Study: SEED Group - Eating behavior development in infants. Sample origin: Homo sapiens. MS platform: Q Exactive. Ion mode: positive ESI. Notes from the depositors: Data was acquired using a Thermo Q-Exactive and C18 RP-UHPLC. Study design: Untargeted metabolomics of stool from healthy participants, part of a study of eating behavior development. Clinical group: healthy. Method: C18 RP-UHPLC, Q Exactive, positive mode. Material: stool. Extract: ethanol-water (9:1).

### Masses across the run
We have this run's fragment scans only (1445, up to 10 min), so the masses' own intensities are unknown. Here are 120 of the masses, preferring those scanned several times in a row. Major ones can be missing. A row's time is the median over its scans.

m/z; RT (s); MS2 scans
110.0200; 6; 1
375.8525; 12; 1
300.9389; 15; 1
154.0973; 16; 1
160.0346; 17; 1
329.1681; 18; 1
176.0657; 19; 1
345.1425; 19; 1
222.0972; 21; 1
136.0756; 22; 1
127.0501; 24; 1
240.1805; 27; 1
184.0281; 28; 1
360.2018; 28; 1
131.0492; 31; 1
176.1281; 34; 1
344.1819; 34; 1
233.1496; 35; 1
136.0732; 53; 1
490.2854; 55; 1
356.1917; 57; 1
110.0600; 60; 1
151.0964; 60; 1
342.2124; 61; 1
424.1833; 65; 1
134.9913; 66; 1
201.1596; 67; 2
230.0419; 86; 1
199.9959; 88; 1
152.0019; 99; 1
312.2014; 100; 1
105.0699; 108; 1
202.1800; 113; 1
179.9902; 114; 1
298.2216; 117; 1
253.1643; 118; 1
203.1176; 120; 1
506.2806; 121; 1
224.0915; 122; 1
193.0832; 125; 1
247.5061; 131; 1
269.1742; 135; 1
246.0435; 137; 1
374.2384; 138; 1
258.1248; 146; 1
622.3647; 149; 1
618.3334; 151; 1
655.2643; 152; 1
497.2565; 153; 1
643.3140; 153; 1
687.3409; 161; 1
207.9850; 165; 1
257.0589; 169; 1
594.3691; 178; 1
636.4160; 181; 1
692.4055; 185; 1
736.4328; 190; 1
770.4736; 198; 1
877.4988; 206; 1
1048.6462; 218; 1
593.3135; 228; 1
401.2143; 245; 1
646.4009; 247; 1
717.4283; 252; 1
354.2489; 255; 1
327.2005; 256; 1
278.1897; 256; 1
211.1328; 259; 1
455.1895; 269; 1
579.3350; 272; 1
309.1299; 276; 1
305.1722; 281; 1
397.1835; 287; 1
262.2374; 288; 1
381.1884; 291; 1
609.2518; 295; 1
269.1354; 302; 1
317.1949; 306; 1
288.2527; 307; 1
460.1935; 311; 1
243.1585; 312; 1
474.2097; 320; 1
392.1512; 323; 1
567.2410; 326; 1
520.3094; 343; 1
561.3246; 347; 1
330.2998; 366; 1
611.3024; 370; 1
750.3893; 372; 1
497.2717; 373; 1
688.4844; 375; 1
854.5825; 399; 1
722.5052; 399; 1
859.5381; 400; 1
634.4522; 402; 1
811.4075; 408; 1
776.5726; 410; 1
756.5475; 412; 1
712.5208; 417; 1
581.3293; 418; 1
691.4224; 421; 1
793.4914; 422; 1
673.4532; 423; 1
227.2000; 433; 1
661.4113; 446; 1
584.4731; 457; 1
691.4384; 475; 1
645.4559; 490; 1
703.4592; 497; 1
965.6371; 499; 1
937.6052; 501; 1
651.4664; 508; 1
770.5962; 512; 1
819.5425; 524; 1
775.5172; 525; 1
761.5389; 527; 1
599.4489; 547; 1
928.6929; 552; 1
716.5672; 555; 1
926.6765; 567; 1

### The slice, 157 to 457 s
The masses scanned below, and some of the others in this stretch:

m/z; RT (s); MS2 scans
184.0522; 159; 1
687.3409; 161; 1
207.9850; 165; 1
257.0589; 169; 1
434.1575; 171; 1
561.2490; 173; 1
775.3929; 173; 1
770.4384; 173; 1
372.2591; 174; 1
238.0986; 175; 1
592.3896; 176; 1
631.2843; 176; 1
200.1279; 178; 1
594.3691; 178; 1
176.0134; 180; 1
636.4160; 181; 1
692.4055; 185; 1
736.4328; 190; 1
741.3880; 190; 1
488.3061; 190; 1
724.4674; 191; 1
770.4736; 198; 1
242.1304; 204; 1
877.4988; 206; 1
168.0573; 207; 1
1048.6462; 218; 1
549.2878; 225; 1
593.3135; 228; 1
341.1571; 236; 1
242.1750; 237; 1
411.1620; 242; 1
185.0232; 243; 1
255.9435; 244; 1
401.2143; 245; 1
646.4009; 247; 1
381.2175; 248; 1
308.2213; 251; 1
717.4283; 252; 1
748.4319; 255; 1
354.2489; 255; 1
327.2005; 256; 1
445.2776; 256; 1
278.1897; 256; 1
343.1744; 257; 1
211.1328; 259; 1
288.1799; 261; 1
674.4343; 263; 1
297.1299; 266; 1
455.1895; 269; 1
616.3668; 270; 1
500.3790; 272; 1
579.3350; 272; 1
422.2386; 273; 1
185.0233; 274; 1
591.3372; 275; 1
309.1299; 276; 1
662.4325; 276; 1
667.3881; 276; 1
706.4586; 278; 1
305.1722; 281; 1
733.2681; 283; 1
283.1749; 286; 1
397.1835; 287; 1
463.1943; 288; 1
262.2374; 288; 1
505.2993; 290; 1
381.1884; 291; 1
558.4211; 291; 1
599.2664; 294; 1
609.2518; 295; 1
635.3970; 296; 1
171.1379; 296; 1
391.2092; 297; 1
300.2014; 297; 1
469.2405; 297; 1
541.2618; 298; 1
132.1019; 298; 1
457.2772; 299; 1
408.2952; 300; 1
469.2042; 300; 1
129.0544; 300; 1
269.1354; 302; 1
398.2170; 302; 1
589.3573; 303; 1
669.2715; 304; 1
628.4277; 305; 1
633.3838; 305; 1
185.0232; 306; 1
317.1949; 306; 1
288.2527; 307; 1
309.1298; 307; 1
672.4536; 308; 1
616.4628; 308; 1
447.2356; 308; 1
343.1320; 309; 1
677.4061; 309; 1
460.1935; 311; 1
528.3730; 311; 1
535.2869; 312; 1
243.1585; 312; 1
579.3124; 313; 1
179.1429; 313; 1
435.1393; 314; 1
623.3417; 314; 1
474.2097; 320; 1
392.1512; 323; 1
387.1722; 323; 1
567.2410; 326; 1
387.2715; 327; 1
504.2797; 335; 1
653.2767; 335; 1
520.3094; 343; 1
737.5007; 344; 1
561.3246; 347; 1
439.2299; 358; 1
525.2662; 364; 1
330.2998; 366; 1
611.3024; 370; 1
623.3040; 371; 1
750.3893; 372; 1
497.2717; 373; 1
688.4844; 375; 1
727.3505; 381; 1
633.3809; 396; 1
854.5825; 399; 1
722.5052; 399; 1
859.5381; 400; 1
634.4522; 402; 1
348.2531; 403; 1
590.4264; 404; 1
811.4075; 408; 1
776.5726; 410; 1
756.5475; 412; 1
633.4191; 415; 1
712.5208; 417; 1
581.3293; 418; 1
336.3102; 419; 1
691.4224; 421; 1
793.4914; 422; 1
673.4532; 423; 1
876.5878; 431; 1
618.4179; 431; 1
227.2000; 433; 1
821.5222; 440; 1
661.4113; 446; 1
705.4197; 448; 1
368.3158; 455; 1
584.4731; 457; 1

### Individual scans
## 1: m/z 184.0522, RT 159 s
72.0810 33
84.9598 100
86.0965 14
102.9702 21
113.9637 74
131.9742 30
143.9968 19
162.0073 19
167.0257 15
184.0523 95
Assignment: Losses from the precursor: NH3 to 167.0257. Small ions: 72.0810 C4H10N+.

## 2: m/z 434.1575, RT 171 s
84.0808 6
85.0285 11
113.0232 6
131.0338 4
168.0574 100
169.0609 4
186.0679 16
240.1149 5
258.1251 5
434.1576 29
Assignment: Tentative composition C19H29ClNO8+. Confidence 0.70.
Annotated peaks: 434.1576: C19H29ClNO8+ (precursor) | 258.1251: C13H21ClNO2+ | 240.1149: C13H19ClNO+ | 186.0679: C9H13ClNO+ | 168.0574: C9H11ClN+ | 131.0338: C5H7O4+ | 113.0232: C5H5O3+ | 85.0285: C4H5O2+ | 84.0808: C5H10N+

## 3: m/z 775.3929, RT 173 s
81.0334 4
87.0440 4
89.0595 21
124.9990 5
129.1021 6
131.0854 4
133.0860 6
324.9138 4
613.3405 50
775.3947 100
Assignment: Losses from the precursor: C6H10O5 to 613.3405. Small ions: 131.0854 C10H11+, 129.1021 C6H13N2O+, 89.0595 C4H9O2+, 87.0440 C4H7O2+, 81.0334 C5H5O+. Commonly read as 89.0595 (polyethylene glycol unit), though other structures fit.

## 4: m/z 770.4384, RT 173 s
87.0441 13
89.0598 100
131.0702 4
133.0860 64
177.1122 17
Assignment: Small ions: 89.0598 C4H9O2+, 87.0441 C4H7O2+. Commonly read as 89.0598 (polyethylene glycol unit), though other structures fit.

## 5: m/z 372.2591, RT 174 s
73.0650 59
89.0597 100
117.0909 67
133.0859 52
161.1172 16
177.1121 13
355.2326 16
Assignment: Likely CCOCCOCCOCCOCCOCCOCCOCCO (C16H34O8, [M+NH4]+). Confidence 0.73.
Annotated peaks: 355.2326: C16H35O8+ loss of NH3 | 177.1121: C8H17O4+ | 161.1172: C8H17O3+ (*CCOCCOCCOCC) | 117.0909: C6H13O2+ (*CCOCCOCC) | 89.0597: C4H9O2+ | 73.0650: C4H9O+ (*CCOCC)
Chance of each structure for C16H34O8 [M+NH4]+: 73% CCOCCOCCOCCOCCOCCOCCOCCO | 27% something else

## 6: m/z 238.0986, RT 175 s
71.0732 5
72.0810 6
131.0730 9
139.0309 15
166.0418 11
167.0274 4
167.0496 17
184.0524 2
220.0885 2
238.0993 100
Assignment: Tentatively Radafaxine, CC1NC(C)(C)COC1(O)c1cccc(Cl)c1 (C13H18ClNO2, [M+H-H2O]+). Confidence 0.67. Class: Oxazinanes.
Annotated peaks: 238.0993: C13H17ClNO+ (precursor) | 220.0885: C13H15ClN+ loss of H2O | 184.0524: C9H11ClNO+ loss of C4H6 | 167.0496: C9H10ClN+• | 166.0418: C9H9ClN+ loss of C4H8O | 139.0309: C8H8Cl+ loss of C5H9NO | 131.0730: C9H9N+• | 72.0810: C4H10N+
Chance of each structure for C13H18ClNO2 [M+H-H2O]+: 67% Radafaxine, CC1NC(C)(C)COC1(O)c1cccc(Cl)c1 | 23% hydroxybupropion, CC(NC(C)(C)CO)C(=O)c1cccc(Cl)c1 | 10% something else

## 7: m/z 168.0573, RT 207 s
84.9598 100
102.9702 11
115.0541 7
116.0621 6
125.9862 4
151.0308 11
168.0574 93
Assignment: Tentative composition C9H11ClN+. This spectrum alone may not be enough to confirm it. Some main peaks are unassigned, so the spectrum may be mixed.

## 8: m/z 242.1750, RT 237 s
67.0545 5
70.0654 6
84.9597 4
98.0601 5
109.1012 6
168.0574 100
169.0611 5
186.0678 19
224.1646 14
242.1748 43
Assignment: Tentative composition C13H24NO3+. Some main peaks are unassigned, so the spectrum may be mixed.

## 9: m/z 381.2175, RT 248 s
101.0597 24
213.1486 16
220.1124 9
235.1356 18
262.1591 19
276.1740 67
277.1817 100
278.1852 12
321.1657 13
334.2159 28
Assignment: Tentative composition C23H29N2O3+. Confidence 0.69.
Annotated peaks: 277.1817: C20H23N+• | 276.1740: C20H22N+ | 262.1591: C19H20N+ | 235.1356: C17H17N+• | 220.1124: C16H14N+ | 213.1486: C12H21O3+ | 101.0597: C5H9O2+

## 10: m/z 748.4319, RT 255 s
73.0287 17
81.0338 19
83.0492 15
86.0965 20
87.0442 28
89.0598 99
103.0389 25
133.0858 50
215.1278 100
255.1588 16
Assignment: Ranked ion formulas (unconfirmed): C33H66NO17+ 0.55. Assuming C33H66NO17+: fragments: 255.1588 C14H23O4+, 215.1278 C11H19O4+, 103.0389 C4H7O3+, 89.0598 C4H9O2+, 87.0442 C4H7O2+, 83.0492 C5H7O+, 81.0338 C5H5O+, 73.0287 C3H5O2+.

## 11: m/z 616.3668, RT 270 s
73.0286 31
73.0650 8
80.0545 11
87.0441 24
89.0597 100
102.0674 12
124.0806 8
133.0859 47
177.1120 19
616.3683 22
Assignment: Small ions: 89.0597 C4H9O2+, 87.0441 C4H7O2+, 73.0650 C4H9O+, 73.0286 C3H5O2+. Commonly read as 89.0597 (polyethylene glycol unit), though other structures fit.

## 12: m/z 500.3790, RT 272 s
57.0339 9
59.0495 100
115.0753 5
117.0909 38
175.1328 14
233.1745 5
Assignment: Likely PPG (8), CC(O)COC(C)COC(C)COC(C)COC(C)COC(C)COC(C)COC(C)CO (C24H50O9, [M+NH4]+). Confidence 0.72. Class: Organooxygen compounds.
Annotated peaks: 233.1745: C12H25O4+ | 175.1328: C9H19O3+ | 117.0909: C6H13O2+ | 115.0753: C6H11O2+ | 59.0495: C3H7O+ | 57.0339: C3H5O+
Chance of each structure for C24H50O9 [M+NH4]+: 72% PPG (8), CC(O)COC(C)COC(C)COC(C)COC(C)COC(C)COC(C)COC(C)CO | 6% CC(O)COC(C)COC(C)COC(C)COCC(C)OCC(C)OCC(C)OCC(C)O | 22% something else

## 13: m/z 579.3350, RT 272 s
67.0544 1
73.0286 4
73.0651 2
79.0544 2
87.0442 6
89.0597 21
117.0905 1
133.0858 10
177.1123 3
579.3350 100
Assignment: Tentatively OCCOCCOCCOCCOCCOCCOCCOCCOCCOCCOCCOc1ccccc1 (C28H50O12, [M+H]+). Confidence 0.69.
Annotated peaks: 579.3350: C28H51O12+ (precursor) | 177.1123: C8H17O4+ | 117.0905: C6H13O2+ | 89.0597: C4H9O2+ | 87.0442: C4H7O2+ | 79.0544: C6H7+ | 73.0651: C4H9O+ | 73.0286: C3H5O2+ | 67.0544: C5H7+
Chance of each structure for C28H50O12 [M+H]+: 69% OCCOCCOCCOCCOCCOCCOCCOCCOCCOCCOCCOc1ccccc1 | 31% something else

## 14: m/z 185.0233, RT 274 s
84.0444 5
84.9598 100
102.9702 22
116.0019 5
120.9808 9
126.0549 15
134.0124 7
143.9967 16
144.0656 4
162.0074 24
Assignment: Probably not a sample metabolite as such: calcium adduct ion, CaC5H9N2O3+. Confidence 0.93.

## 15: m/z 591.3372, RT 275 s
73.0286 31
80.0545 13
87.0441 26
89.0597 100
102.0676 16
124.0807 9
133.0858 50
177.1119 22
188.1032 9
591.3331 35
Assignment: Ion C27H52NaO12+, likely [M+Na]+ of C27H52O12; structure open. This ion alone may not settle the call. Confidence 0.72.
Annotated peaks: 591.3331: C27H52NaO12+ (precursor) | 177.1119: C8H17O4+ | 89.0597: C4H9O2+ | 87.0441: C4H7O2+ | 73.0286: C3H5O2+

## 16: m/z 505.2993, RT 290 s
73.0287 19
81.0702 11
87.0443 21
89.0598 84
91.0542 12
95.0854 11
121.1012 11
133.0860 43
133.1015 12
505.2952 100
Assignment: Small ions: 121.1012 C9H13+, 95.0854 C7H11+, 91.0542 C7H7+, 89.0598 C4H9O2+, 87.0443 C4H7O2+, 81.0702 C6H9+, 73.0287 C3H5O2+. Commonly read as 89.0598 (polyethylene glycol unit), though other structures fit. Ranked ion formulas (unconfirmed): C25H45O10+ 0.35.

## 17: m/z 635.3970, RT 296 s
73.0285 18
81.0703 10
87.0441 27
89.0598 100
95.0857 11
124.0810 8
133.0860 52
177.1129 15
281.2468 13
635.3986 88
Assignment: Small ions: 95.0857 C7H11+, 89.0598 C4H9O2+, 87.0441 C4H7O2+, 81.0703 C6H9+, 73.0285 C3H5O2+. Commonly read as 89.0598 (polyethylene glycol unit), though other structures fit.

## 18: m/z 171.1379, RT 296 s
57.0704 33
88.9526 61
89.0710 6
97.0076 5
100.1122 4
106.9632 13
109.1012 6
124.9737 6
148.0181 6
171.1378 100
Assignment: Composition C10H19O2+; not identified further.

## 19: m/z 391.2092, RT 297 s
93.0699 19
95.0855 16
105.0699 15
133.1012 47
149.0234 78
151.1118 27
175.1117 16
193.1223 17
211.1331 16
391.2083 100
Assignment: Tentative composition C20H32NaO6+. A better scan would help confirm this. Confidence 0.84.
Annotated peaks: 391.2083: C20H32NaO6+ (precursor) | 211.1331: C12H19O3+ | 193.1223: C12H17O2+ | 175.1117: C12H15O+ | 151.1118: C10H15O+ | 149.0234: C8H5O3+ | 105.0699: C8H9+ | 95.0855: C7H11+ | 93.0699: C7H9+

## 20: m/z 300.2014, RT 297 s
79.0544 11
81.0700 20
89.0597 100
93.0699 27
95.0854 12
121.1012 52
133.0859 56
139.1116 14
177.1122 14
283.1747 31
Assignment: Tentative composition C12H30NO7+. Confidence 0.86.
Annotated peaks: 283.1747: C12H27O7+ loss of NH3 | 139.1116: C9H15O+ | 121.1012: C9H13+ | 95.0854: C7H11+ | 93.0699: C7H9+ | 89.0597: C4H9O2+ | 81.0700: C6H9+ | 79.0544: C6H7+

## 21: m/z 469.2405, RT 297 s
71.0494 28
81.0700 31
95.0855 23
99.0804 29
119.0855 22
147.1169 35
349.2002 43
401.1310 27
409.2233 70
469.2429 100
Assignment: Tentative composition C22H38NaO9+. This ion alone may not settle the call. Confidence 0.73.
Annotated peaks: 469.2429: C22H38NaO9+ (precursor) | 409.2233: C22H33O7+ | 349.2002: C20H29O5+ | 147.1169: C11H15+ | 119.0855: C9H11+ | 99.0804: C6H11O+ | 95.0855: C7H11+ | 81.0700: C6H9+ | 71.0494: C4H7O+

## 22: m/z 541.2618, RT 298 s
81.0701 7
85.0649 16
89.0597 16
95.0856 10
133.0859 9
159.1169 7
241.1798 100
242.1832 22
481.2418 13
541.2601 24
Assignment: Tentative composition C27H41O11+. A better scan would help confirm this. Confidence 0.67.
Annotated peaks: 541.2601: C27H41O11+ (precursor) | 481.2418: C25H37O9+ loss of C2H4O2 | 241.1798: C14H25O3+ | 159.1169: C12H15+ | 95.0856: C7H11+ | 89.0597: C4H9O2+ | 85.0649: C5H9O+ | 81.0701: C6H9+

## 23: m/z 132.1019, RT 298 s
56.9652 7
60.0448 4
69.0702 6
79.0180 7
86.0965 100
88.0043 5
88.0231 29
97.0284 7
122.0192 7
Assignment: [M+H]+ of C6H13NO2; a weak lead is Leucine, CC(C)CC(N)C(=O)O or something close to it. Confidence 0.50.
Annotated peaks: 86.0965: C5H12N+ loss of CH2O2 | 69.0702: C5H9+ loss of CH5NO2 | 60.0448: C2H6NO+ loss of C4H8O

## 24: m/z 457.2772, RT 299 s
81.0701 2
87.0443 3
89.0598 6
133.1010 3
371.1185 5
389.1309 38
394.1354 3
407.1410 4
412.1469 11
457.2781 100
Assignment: Tentative composition C22H42NaO8+. This ion alone may not settle the call.

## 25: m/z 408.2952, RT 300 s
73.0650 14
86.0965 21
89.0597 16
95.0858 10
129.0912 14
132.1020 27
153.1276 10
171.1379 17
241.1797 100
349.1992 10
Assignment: Small ions: 171.1379 C10H19O2+, 153.1276 C10H17O+, 132.1020 C6H14NO2+, 129.0912 C7H13O2+, 95.0858 C7H11+, 89.0597 C4H9O2+, 86.0965 C5H12N+, 73.0650 C4H9O+. Commonly read as 89.0597 (polyethylene glycol unit), 86.0965 (leucine or isoleucine immonium), though other structures fit. Ranked ion formulas (unconfirmed): C20H42NO7+ 0.24.

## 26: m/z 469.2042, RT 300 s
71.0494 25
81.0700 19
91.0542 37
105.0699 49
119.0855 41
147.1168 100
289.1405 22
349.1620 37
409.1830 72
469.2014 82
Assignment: Losses from the precursor: C2H4O2 to 409.1830, C6H12O6 to 289.1405. Small ions: 147.1168 C11H15+, 119.0855 C9H11+, 105.0699 C8H9+, 91.0542 C7H7+, 81.0700 C6H9+, 71.0494 C4H7O+. Commonly read as 91.0542 (benzyl or tropylium), though other structures fit. Ranked ion formulas (unconfirmed): C21H34NaO10+ 0.41.

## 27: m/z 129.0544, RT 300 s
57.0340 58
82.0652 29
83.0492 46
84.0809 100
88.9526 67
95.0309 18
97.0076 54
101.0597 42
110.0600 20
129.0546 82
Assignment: Losses from the precursor: CO to 101.0597, CH2O2 to 83.0492. Small ions: 101.0597 C5H9O2+, 83.0492 C5H7O+, 57.0340 C3H5O+.

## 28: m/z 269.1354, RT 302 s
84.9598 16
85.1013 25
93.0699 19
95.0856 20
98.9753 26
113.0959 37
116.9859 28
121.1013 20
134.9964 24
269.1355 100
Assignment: Tentative composition C12H22NaO5+. This spectrum alone may not be enough to confirm it. Confidence 0.64.
Annotated peaks: 269.1355: C12H22NaO5+ (precursor) | 121.1013: C9H13+ | 113.0959: C7H13O+ | 95.0856: C7H11+ | 93.0699: C7H9+ | 85.1013: C6H13+

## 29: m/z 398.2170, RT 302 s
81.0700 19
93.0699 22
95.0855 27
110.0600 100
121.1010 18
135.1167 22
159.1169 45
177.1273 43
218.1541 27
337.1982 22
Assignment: Ion C20H32NO7+, likely [M+H]+ of C20H31NO7; structure open. Confidence 0.82.
Annotated peaks: 218.1541: C14H20NO+ | 177.1273: C12H17O+ | 159.1169: C12H15+ | 135.1167: C10H15+ | 121.1010: C9H13+ | 110.0600: C6H8NO+ | 95.0855: C7H11+ | 93.0699: C7H9+ | 81.0700: C6H9+

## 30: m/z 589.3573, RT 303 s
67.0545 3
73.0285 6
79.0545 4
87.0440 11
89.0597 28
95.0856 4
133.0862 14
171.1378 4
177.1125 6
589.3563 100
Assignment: Ranked ion formulas (unconfirmed): C30H53O11+ 0.82. The first would be C30H52O11 as [M+H]+. Assuming C30H53O11+: assigned product ions: 177.1125 C8H17O4+, 171.1378 C10H19O2+, 95.0856 C7H11+, 89.0597 C4H9O2+, 87.0440 C4H7O2+, 79.0545 C6H7+, 73.0285 C3H5O2+, 67.0545 C5H7+.

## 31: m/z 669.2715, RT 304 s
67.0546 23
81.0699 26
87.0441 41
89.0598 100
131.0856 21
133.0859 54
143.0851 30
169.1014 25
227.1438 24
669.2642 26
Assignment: Tentative composition C30H46NaO15+. This ion alone may not settle the call. Confidence 0.74.
Annotated peaks: 227.1438: C16H19O+ | 169.1014: C13H13+ | 143.0851: C11H11+ | 131.0856: C10H11+ | 89.0598: C4H9O2+ | 87.0441: C4H7O2+ | 81.0699: C6H9+ | 67.0546: C5H7+

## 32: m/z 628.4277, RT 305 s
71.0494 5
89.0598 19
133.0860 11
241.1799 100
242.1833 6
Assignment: Ion C30H62NO12+, likely [M+NH4]+ of C30H58O12; structure open. Confidence 0.85.
Annotated peaks: 241.1799: C14H25O3+ | 89.0598: C4H9O2+ | 71.0494: C4H7O+

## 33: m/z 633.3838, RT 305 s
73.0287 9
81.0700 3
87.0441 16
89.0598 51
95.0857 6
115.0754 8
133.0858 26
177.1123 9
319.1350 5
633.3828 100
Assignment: Appears at about the same time as scan 32, and the two masses fit one molecule, C30H58O12, as [M+NH4]+ there and [M+Na]+ here. So this ion is probably C30H58NaO12+.
Annotated peaks: 633.3828: C30H58NaO12+ (precursor) | 177.1123: C8H17O4+ | 115.0754: C6H11O2+ | 95.0857: C7H11+ | 89.0598: C4H9O2+ | 87.0441: C4H7O2+ | 81.0700: C6H9+ | 73.0287: C3H5O2+

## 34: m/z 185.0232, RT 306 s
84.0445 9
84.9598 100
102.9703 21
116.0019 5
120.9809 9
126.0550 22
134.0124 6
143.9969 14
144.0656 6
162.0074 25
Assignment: Probably not a sample metabolite as such: calcium adduct ion, CaC5H9N2O3+. Confidence 0.68.

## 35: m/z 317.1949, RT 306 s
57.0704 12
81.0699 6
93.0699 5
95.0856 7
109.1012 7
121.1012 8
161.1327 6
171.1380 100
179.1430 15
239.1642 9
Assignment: Tentative composition C16H29O6+. This ion alone may not settle the call. Confidence 0.58.
Annotated peaks: 239.1642: C14H23O3+ loss of C2H6O3 | 179.1430: C12H19O+ | 171.1380: C10H19O2+ | 161.1327: C12H17+ | 121.1012: C9H13+ | 109.1012: C8H13+ | 95.0856: C7H11+ | 93.0699: C7H9+ | 81.0699: C6H9+ | 57.0704: C4H9+

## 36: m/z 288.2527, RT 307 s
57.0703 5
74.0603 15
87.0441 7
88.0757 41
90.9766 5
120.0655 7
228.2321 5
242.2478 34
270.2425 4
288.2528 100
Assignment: Ion C16H34NO3+, likely [M+H]+ of C16H33NO3; structure open. Confidence 0.96.
Annotated peaks: 288.2528: C16H34NO3+ (precursor) | 270.2425: C16H32NO2+ loss of H2O | 242.2478: C15H32NO+ loss of CH2O2 | 228.2321: C14H30NO+ loss of C2H4O2 | 120.0655: C4H10NO3+ | 88.0757: C4H10NO+ | 87.0441: C4H7O2+ | 74.0603: C3H8NO+ | 57.0703: C4H9+
Chance of each structure for C16H33NO3 [M+H]+: 25% 2-[dodecyl(2-hydroxyethyl)amino]acetic acid, CCCCCCCCCCCCN(CCO)CC(=O)O | 75% something else

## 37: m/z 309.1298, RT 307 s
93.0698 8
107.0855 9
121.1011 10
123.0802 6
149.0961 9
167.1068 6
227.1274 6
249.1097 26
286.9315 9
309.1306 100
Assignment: Ion C14H22NaO6+, likely [M+Na]+ of C14H22O6; structure open. Confidence 0.72.
Annotated peaks: 309.1306: C14H22NaO6+ (precursor) | 249.1097: C12H18NaO4+ loss of C2H4O2 | 227.1274: C12H19O4+ loss of C2H3NaO2 | 167.1068: C10H15O2+ | 149.0961: C10H13O+ | 123.0802: C8H11O+ | 121.1011: C9H13+ | 107.0855: C8H11+ | 93.0698: C7H9+

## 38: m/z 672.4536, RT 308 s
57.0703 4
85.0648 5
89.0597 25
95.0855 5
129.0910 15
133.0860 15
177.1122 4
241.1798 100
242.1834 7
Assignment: Ion C32H66NO13+, likely [M+NH4]+ of C32H62O13; structure open. Confidence 0.85.
Annotated peaks: 241.1798: C14H25O3+ | 177.1122: C8H17O4+ | 129.0910: C7H13O2+ | 95.0855: C7H11+ | 89.0597: C4H9O2+ | 85.0648: C5H9O+ | 57.0703: C4H9+

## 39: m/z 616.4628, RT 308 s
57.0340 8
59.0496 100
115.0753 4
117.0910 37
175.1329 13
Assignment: Likely PPG (10), CC(O)COC(C)COC(C)COC(C)COC(C)COC(C)COC(C)COC(C)COC(C)COC(C)CO (C30H62O11, [M+NH4]+). Confidence 0.81.
Annotated peaks: 175.1329: C9H19O3+ | 117.0910: C6H13O2+ | 115.0753: C6H11O2+ | 59.0496: C3H7O+ | 57.0340: C3H5O+
Chance of each structure for C30H62O11 [M+NH4]+: 81% PPG (10), CC(O)COC(C)COC(C)COC(C)COC(C)COC(C)COC(C)COC(C)COC(C)COC(C)CO | 6% CC(O)COC(C)COC(C)COC(C)COC(C)COCC(C)OCC(C)OCC(C)OCC(C)OCC(C)O | 13% something else

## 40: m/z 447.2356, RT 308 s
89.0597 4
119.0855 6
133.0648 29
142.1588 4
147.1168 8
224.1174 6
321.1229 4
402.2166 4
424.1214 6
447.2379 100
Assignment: Small ions: 147.1168 C11H15+, 142.1588 C9H20N+, 119.0855 C9H11+, 89.0597 C4H9O2+.

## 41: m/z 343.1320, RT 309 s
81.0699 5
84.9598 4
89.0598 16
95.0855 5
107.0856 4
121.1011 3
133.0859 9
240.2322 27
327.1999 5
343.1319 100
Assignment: Small ions: 121.1011 C9H13+, 107.0856 C8H11+, 95.0855 C7H11+, 89.0598 C4H9O2+, 81.0699 C6H9+. Commonly read as 89.0598 (polyethylene glycol unit), though other structures fit.

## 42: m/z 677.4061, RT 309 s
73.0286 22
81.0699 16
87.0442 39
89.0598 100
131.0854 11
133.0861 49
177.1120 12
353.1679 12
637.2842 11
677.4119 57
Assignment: Small ions: 131.0854 C10H11+, 89.0598 C4H9O2+, 87.0442 C4H7O2+, 81.0699 C6H9+, 73.0286 C3H5O2+. Commonly read as 89.0598 (polyethylene glycol unit), though other structures fit.

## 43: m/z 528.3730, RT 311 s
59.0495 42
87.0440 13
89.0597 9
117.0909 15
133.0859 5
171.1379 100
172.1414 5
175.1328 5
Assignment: Tentatively CCCCCCCC(=O)OCCOCCOCCOCCOCCOCCOCCOCCOC (C25H50O10, [M+NH4]+). Confidence 0.53.
Annotated peaks: 175.1328: C9H19O3+ | 171.1379: C10H19O2+ | 117.0909: C6H13O2+ | 89.0597: C4H9O2+ | 87.0440: C4H7O2+ | 59.0495: C3H7O+
Chance of each structure for C25H50O10 [M+NH4]+: 53% CCCCCCCC(=O)OCCOCCOCCOCCOCCOCCOCCOCCOC | 47% something else

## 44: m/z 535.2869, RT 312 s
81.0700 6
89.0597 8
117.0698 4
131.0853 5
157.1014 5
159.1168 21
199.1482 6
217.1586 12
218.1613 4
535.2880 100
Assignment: Small ions: 159.1168 C12H15+, 157.1014 C12H13+, 131.0853 C10H11+, 117.0698 C9H9+, 89.0597 C4H9O2+, 81.0700 C6H9+. Commonly read as 89.0597 (polyethylene glycol unit), though other structures fit. Ranked ion formulas (unconfirmed): C24H43N2O11+ 0.27.

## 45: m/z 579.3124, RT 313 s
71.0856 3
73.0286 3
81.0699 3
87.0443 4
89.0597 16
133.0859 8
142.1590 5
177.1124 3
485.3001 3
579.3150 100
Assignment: Ranked ion formulas (unconfirmed): C26H47N2O12+ 0.73. Assuming C26H47N2O12+: fragments: 177.1124 C8H17O4+, 142.1590 C9H20N+, 89.0597 C4H9O2+, 87.0443 C4H7O2+, 81.0699 C6H9+, 73.0286 C3H5O2+, 71.0856 C5H11+.

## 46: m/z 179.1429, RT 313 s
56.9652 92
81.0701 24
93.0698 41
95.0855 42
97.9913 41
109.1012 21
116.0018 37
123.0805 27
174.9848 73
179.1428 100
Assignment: Composition C12H19O+; not identified further. Confidence 1.00.
Annotated peaks: 179.1428: C12H19O+ (precursor) | 123.0805: C8H11O+ loss of C4H8 | 109.1012: C8H13+ loss of C4H6O | 95.0855: C7H11+ loss of C5H8O | 93.0698: C7H9+ loss of C5H10O | 81.0701: C6H9+ loss of C6H10O

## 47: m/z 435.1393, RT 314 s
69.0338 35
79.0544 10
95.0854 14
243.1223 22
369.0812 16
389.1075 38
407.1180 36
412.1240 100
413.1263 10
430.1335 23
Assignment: Small ions: 95.0854 C7H11+, 79.0544 C6H7+, 69.0338 C4H5O+.

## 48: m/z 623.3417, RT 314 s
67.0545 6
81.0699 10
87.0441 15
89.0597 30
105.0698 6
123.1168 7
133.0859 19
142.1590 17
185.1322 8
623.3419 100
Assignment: Tentative composition C33H51O11+. This spectrum alone may not be enough to confirm it. Confidence 0.57.
Annotated peaks: 623.3419: C33H51O11+ (precursor) | 185.1322: C14H17+ | 123.1168: C9H15+ | 105.0698: C8H9+ | 89.0597: C4H9O2+ | 87.0441: C4H7O2+ | 81.0699: C6H9+ | 67.0545: C5H7+

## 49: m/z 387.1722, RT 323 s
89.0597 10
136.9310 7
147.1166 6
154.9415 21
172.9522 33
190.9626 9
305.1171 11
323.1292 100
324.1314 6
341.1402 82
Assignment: Small ions: 147.1166 C11H15+, 89.0597 C4H9O2+.

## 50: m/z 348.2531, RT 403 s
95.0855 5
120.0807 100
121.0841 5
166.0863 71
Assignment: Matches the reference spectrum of N-Dodecanoylphenylalanine. Formula C21H33NO3, ion [M+H]+, structure CCCCCCCCCCCC(=O)NC(Cc1ccccc1)C(=O)O. Branching and double-bond position are not determined by this spectrum.
Annotated peaks: 166.0863: C9H12NO2+ | 120.0807: C8H10N+ | 95.0855: C7H11+

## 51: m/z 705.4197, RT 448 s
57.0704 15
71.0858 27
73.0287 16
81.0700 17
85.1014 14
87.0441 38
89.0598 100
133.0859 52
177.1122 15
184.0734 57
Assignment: Small ions: 89.0598 C4H9O2+, 87.0441 C4H7O2+, 85.1014 C6H13+, 81.0700 C6H9+, 73.0287 C3H5O2+, 71.0858 C5H11+, 57.0704 C4H9+. Commonly read as 89.0598 (polyethylene glycol unit), though other structures fit.

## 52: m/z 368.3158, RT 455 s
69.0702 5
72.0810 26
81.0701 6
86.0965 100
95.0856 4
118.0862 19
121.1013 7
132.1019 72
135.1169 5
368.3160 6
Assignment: A weak lead: FA 16:1 amide of leucine, C22H41NO3, [M+H]+. Confidence 0.67.
Annotated peaks: 368.3160: C22H42NO3+ (precursor) | 135.1169: C10H15+ | 132.1019: C6H14NO2+ | 121.1013: C9H13+ | 118.0862: C5H12NO2+ | 95.0856: C7H11+ | 86.0965: C5H12N+ | 81.0701: C6H9+ | 72.0810: C4H10N+ | 69.0702: C5H9+

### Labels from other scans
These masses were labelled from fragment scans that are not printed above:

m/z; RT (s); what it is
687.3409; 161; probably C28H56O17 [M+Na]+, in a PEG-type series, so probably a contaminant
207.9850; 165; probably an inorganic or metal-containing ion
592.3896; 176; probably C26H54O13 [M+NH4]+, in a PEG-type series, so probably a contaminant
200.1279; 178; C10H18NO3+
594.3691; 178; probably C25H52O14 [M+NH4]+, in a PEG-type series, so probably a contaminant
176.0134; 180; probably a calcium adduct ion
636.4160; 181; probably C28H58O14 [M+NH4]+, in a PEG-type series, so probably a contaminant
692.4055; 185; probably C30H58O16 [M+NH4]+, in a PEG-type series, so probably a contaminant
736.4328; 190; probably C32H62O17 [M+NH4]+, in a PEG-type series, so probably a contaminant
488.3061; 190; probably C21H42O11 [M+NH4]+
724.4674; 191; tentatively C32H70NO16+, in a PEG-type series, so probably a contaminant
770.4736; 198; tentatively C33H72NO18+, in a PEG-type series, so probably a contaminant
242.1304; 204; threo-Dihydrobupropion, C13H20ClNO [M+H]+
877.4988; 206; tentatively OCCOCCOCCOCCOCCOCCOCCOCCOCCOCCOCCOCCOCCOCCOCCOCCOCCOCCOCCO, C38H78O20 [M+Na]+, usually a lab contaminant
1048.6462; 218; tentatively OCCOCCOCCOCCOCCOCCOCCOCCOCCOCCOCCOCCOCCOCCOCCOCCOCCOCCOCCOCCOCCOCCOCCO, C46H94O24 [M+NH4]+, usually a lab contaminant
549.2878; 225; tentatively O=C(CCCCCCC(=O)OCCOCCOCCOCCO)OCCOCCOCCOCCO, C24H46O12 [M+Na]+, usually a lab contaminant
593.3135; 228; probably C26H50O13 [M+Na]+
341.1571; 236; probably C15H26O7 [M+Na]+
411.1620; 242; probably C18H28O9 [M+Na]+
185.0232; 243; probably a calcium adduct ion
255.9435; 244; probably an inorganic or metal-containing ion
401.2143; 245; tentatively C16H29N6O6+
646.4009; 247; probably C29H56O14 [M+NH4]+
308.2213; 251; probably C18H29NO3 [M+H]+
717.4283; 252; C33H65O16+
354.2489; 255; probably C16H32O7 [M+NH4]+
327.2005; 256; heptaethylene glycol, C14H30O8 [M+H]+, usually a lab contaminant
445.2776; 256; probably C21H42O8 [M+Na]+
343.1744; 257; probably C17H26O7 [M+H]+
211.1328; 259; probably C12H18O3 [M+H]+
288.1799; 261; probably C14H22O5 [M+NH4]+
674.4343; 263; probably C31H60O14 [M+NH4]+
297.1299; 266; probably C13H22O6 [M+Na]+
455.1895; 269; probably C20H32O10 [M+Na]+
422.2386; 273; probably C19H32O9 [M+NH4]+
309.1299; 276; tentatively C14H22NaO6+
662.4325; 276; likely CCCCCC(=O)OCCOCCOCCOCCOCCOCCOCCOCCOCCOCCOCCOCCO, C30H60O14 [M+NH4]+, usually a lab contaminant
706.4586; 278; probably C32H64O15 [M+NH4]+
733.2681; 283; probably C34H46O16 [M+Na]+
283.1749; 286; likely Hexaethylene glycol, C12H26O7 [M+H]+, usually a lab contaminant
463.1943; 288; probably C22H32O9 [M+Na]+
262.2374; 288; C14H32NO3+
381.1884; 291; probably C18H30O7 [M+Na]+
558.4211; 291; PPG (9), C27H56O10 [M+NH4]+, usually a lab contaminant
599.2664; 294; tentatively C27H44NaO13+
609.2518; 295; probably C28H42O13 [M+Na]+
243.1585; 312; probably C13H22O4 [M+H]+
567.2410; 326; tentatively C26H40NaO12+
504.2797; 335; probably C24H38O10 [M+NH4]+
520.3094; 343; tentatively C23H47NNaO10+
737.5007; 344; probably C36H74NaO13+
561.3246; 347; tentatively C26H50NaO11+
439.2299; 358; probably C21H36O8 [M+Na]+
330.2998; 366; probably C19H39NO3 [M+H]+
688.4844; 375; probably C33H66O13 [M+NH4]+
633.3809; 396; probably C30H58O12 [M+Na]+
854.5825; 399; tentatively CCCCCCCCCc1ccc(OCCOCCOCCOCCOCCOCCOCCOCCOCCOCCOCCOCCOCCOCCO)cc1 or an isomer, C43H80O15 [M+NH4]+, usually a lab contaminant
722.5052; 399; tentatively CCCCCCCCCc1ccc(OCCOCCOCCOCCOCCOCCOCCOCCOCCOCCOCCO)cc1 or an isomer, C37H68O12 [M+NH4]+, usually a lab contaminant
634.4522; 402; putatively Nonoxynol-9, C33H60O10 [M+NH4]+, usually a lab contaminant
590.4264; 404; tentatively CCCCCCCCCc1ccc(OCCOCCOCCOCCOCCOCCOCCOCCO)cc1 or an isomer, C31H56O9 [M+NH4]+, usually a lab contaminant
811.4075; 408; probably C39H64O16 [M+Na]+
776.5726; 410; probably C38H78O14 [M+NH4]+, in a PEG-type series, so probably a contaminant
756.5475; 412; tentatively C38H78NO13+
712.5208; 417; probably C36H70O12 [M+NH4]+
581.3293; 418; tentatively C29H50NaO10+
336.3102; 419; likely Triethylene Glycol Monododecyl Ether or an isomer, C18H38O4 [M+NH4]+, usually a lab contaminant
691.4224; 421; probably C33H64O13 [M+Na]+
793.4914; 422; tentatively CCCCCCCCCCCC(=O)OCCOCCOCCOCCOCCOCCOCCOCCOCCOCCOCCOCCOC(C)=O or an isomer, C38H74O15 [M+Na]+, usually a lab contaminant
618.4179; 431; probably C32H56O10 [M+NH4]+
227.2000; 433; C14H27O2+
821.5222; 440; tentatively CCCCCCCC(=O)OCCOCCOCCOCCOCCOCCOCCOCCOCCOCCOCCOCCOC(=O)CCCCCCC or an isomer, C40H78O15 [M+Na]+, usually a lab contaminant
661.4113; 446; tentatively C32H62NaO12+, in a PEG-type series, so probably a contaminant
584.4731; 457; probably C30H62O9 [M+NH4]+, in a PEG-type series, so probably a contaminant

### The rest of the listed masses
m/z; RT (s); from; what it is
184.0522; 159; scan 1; not assigned
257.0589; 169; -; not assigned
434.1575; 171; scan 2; tentatively C19H29ClNO8+
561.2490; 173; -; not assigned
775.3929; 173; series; probably an ethoxylated polymer, in a series 44.026 Da apart in neutral mass
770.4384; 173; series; probably an ethoxylated polymer, in a series 44.026 Da apart in neutral mass
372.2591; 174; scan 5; likely CCOCCOCCOCCOCCOCCOCCOCCO, C16H34O8 [M+NH4]+, usually a lab contaminant
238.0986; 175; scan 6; tentatively Radafaxine, C13H18ClNO2 [M+H-H2O]+
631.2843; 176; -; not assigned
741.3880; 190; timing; probably [M+Na]+ of the molecule that gives 736.4328 (C32H62O17), in a PEG-type series, so probably a contaminant
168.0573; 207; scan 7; tentatively C9H11ClN+ (the spectrum may be mixed)
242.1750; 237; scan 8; tentatively C13H24NO3+ (the spectrum may be mixed)
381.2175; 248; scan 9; tentatively C23H29N2O3+
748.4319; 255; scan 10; not assigned
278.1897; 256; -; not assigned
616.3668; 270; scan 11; not assigned
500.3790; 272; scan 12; likely PPG (8), C24H50O9 [M+NH4]+, usually a lab contaminant
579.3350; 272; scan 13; tentatively OCCOCCOCCOCCOCCOCCOCCOCCOCCOCCOCCOc1ccccc1, C28H50O12 [M+H]+, usually a lab contaminant
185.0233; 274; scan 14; probably a calcium adduct ion
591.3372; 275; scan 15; probably C27H52O12 [M+Na]+
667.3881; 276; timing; probably [M+Na]+ of the molecule that gives 662.4325 (C30H60O14), usually a lab contaminant
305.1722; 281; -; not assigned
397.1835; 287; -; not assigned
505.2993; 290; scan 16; not assigned
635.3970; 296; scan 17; not assigned
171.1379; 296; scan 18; probably C10H19O2+
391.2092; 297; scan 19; tentatively C20H32NaO6+
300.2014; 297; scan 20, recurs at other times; tentatively C12H30NO7+ (perhaps background, or a peak's tail)
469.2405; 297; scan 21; tentatively C22H38NaO9+
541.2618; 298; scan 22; tentatively C27H41O11+
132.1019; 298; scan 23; tentatively Leucine or an isomer, C6H13NO2 [M+H]+
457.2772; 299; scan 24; tentatively C22H42NaO8+
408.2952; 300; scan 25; not assigned
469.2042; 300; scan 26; not assigned
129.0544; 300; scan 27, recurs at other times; not assigned (perhaps background, or a peak's tail)
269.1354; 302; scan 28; tentatively C12H22NaO5+
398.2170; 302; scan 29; probably C20H31NO7 [M+H]+
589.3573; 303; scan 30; not assigned
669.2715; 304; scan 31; tentatively C30H46NaO15+
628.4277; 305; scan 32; probably C30H58O12 [M+NH4]+
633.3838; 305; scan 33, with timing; probably [M+Na]+ of the molecule that gives 628.4277 (C30H58O12)
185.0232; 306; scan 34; probably a calcium adduct ion
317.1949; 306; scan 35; tentatively C16H29O6+
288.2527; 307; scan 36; probably C16H33NO3 [M+H]+
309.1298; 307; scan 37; probably C14H22O6 [M+Na]+
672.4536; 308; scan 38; probably C32H62O13 [M+NH4]+
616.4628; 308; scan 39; likely PPG (10), C30H62O11 [M+NH4]+, usually a lab contaminant
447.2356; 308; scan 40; not assigned
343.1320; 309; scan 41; not assigned
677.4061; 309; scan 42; not assigned
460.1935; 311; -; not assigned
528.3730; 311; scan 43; tentatively CCCCCCCC(=O)OCCOCCOCCOCCOCCOCCOCCOCCOC, C25H50O10 [M+NH4]+, usually a lab contaminant
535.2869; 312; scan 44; not assigned
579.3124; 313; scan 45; not assigned
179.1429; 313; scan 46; C12H19O+
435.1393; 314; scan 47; not assigned
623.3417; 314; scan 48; tentatively C33H51O11+
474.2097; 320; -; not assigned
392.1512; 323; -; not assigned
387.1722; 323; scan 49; not assigned
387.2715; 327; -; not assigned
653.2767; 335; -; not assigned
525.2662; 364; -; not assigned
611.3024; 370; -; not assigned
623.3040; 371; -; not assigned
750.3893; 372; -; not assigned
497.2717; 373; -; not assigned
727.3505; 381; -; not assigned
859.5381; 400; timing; probably [M+Na]+ of the molecule that gives 854.5825 (C43H80O15), usually a lab contaminant
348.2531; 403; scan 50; putatively N-Dodecanoylphenylalanine or an isomer, C21H33NO3 [M+H]+
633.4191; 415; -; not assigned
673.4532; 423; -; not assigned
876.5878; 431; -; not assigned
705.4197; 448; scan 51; not assigned
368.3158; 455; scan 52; tentatively FA 16:1 amide of leucine, C22H41NO3 [M+H]+

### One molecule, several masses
- At 190 s, 2 masses probably come from one molecule, C32H62O17, in a PEG-type series, so probably a contaminant: 736.4328 [M+NH4]+ and 741.3880 [M+Na]+.
- At 276 s, 2 masses probably come from one molecule, likely CCCCCC(=O)OCCOCCOCCOCCOCCOCCOCCOCCOCCOCCOCCOCCO (C30H60O14), usually a lab contaminant: 662.4325 [M+NH4]+ and 667.3881 [M+Na]+.
- At 305 s, 2 masses probably come from one molecule, C30H58O12: 628.4277 [M+NH4]+ and 633.3838 [M+Na]+.
- At 399 s, 2 masses probably come from one molecule, tentatively CCCCCCCCCc1ccc(OCCOCCOCCOCCOCCOCCOCCOCCOCCOCCOCCOCCOCCOCCO)cc1 or an isomer (C43H80O15), usually a lab contaminant: 854.5825 [M+NH4]+ and 859.5381 [M+Na]+.